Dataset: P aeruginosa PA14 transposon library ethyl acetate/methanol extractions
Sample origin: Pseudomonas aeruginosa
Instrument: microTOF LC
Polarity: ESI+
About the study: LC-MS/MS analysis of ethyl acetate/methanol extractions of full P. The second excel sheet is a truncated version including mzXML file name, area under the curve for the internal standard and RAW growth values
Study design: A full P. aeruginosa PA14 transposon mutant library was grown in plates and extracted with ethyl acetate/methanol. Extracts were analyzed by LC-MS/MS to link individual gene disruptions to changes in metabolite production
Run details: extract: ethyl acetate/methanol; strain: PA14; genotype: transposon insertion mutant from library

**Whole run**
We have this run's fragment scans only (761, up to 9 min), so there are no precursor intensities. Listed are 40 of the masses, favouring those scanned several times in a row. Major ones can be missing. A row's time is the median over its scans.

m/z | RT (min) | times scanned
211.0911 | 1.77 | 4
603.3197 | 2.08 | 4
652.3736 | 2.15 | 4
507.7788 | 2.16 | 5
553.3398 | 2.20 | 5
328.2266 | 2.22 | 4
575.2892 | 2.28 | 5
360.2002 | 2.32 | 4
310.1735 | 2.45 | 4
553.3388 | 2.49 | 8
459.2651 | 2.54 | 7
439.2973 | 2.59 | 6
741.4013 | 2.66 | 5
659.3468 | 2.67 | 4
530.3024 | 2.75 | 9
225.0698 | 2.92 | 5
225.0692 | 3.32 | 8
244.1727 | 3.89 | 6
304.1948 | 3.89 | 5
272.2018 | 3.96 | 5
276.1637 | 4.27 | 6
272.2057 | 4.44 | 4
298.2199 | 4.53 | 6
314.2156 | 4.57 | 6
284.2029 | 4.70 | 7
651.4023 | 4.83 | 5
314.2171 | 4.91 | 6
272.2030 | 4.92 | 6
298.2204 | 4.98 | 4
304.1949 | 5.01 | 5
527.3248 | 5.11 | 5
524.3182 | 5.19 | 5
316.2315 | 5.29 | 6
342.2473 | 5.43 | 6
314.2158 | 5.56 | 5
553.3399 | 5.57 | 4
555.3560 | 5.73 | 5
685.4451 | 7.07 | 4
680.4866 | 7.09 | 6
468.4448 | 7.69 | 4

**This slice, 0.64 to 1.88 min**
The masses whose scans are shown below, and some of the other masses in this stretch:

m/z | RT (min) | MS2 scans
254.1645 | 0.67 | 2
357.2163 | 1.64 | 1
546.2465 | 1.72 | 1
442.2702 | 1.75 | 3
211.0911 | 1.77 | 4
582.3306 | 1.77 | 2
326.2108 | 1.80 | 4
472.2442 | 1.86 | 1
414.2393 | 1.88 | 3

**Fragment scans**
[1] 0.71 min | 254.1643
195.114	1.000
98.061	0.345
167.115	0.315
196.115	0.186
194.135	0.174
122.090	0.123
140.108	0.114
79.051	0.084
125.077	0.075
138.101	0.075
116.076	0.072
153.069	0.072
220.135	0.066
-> Ion C11H20N5O2+, likely [M+H]+ of C11H19N5O2; structure open. A better scan would help confirm this.
Assigned peaks:
98.061 C5H8NO+
138.101 C7H12N3+
140.108 C8H14NO+
195.114 C10H15N2O2+ (CH5N3 lost)
Ranked candidates for C11H19N5O2 [M+H]+:
0.39 Verpacamide A, NC(N)=NCCCC1NC(=O)C2CCCN2C1=O
0.61 other

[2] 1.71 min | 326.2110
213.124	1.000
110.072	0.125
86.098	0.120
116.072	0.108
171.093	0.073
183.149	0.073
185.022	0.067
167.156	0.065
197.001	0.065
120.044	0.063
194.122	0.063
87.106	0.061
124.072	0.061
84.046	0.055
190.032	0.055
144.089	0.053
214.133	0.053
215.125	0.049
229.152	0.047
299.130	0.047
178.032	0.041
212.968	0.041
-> Best ion formula, uncertain: C16H28N3O4+. A better scan would help confirm this.
Assigned peaks:
86.098 C5H12N+
110.072 C5H8N3+
116.072 C5H10NO2+
120.044 C7H6NO+
167.156 C10H19N2+
171.093 C11H11N2+
183.149 C10H19N2O+
213.124 C10H17N2O3+
214.133 C13H16N3+
229.152 C11H21N2O3+ (C5H7NO lost)
Ranked candidates for C16H27N3O4 [M+H]+:
0.22 Ile-Pro-Pro, CCC(C)C(N)C(=O)N1CCCC1C(=O)N1CCCC1C(=O)O
0.21 Leu-Pro-Pro, CC(C)CC(N)C(=O)N1CCCC1C(=O)N1CCCC1C(=O)O
0.03 Pro-Ile-Pro, CCC(C)C(NC(=O)C1CCCN1)C(=O)N1CCCC1C(=O)O
0.54 other

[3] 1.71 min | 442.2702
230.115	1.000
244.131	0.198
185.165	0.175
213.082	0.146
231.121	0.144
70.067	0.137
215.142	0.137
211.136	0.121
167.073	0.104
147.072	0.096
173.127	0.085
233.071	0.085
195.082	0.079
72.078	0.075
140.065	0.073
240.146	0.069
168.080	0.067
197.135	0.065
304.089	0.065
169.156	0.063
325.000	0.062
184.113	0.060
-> Ion C20H36N5O6+, likely [M+H]+ of C20H35N5O6; structure open. A better scan would help confirm this.
Assigned peaks:
70.067 C4H8N+
168.080 C12H10N+
173.127 C8H17N2O2+
184.113 C13H14N+
185.165 C10H21N2O+
195.082 C14H11O+
213.082 C4H13N4O6+
215.142 C15H19O+
233.071 C15H9N2O+
244.131 C10H18N3O4+

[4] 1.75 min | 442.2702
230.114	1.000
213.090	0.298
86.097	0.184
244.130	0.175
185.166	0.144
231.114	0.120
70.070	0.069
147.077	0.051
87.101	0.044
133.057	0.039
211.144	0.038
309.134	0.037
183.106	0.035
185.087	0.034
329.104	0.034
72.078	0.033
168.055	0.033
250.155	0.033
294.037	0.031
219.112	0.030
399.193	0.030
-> Ion C20H36N5O6+, likely [M+H]+ of C20H35N5O6; structure open.
Assigned peaks:
86.097 C5H12N+
147.077 C5H11N2O3+
185.166 C10H21N2O+
213.090 C14H13O2+
230.114 C9H16N3O4+
244.130 C10H18N3O4+
Ranked candidates for C20H35N5O6 [M+H]+:
0.06 CCC(C)C(N)C(=O)NC(C(=O)N1CCCC1C(=O)NC(CC(N)=O)C(=O)O)C(C)C (in silico)
0.04 CC(C)CC(N)C(=O)NC(C(=O)N1CCCC1C(=O)NC(CC(N)=O)C(=O)O)C(C)C (in silico)
0.90 other

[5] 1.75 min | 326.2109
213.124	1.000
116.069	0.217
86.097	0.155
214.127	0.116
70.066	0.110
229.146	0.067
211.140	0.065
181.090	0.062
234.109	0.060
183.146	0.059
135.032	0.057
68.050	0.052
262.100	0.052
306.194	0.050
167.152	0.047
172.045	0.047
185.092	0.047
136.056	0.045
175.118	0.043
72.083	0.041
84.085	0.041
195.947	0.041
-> Ion C16H28N3O4+, likely [M+H]+ of C16H27N3O4; structure open. A better scan would help confirm this.
Assigned peaks:
68.050 C4H6N+
70.066 C4H8N+
86.097 C5H12N+
116.069 C5H10NO2+
185.092 C8H13N2O3+
213.124 C10H17N2O3+
Ranked candidates for C16H27N3O4 [M+H]+:
0.30 Ile-Pro-Pro, CCC(C)C(N)C(=O)N1CCCC1C(=O)N1CCCC1C(=O)O
0.29 Leu-Pro-Pro, CC(C)CC(N)C(=O)N1CCCC1C(=O)N1CCCC1C(=O)O
0.41 other

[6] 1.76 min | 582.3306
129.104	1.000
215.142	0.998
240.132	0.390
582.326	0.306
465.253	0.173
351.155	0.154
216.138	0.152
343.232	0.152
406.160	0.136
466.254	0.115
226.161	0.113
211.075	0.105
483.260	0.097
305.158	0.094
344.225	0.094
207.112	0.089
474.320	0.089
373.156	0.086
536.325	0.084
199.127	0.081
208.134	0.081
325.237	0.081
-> Ion C26H44N7O8+, likely [M+H]+ of C26H43N7O8; structure open. A better scan would help confirm this.
Assigned peaks:
129.104 C6H13N2O+
207.112 C11H15N2O2+
208.134 C12H18NO2+
211.075 C14H11O2+
215.142 C15H19O+
216.138 C14H18NO+
351.155 C17H23N2O6+
406.160 C19H24N3O7+
483.260 C21H35N6O7+ (C5H9NO lost)
536.325 C25H42N7O6+ (CH2O2 lost)
582.326 C26H44N7O8+ precursor
Ranked candidates for C26H43N7O8 [M+H]+:
0.14 CC(C)C(NC(=O)C1CCCN1C(=O)C(CCCCN)NC(=O)C(CCC(N)=O)NC(=O)C1CCC(=O)N1)C(=O)O (in silico)
0.86 other

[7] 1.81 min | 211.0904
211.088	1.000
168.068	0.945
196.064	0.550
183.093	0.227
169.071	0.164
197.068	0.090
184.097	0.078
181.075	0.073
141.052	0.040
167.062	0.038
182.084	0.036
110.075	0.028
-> Best ion formula, uncertain: C10H15N2OS+. This ion alone may not settle the call. Much of the strong signal is not assigned to this ion.

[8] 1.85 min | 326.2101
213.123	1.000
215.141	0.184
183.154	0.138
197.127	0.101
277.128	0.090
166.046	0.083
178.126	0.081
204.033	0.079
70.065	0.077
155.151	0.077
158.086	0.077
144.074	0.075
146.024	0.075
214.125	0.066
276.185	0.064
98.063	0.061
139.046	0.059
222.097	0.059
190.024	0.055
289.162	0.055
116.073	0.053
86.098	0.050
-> Best ion formula, uncertain: C16H28N3O4+.
Assigned peaks:
70.065 C4H8N+
197.127 C10H17N2O2+
213.123 C10H17N2O3+
Ranked candidates for C16H27N3O4 [M+H]+:
0.37 Ile-Pro-Pro, CCC(C)C(N)C(=O)N1CCCC1C(=O)N1CCCC1C(=O)O
0.14 Leu-Pro-Pro, CC(C)CC(N)C(=O)N1CCCC1C(=O)N1CCCC1C(=O)O
0.49 other

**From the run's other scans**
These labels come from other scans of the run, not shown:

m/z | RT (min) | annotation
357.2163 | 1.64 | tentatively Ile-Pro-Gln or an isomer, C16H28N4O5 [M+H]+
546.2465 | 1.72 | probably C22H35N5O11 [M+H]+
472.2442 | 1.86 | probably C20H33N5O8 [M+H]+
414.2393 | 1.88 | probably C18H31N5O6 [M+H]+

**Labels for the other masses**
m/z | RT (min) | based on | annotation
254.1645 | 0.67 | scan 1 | probably C11H19N5O2 [M+H]+
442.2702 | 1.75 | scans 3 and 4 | probably C20H35N5O6 [M+H]+
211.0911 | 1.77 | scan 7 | tentatively C10H15N2OS+ (the spectrum may be mixed)
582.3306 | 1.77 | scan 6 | probably C26H43N7O8 [M+H]+
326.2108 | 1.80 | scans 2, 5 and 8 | probably C16H27N3O4 [M+H]+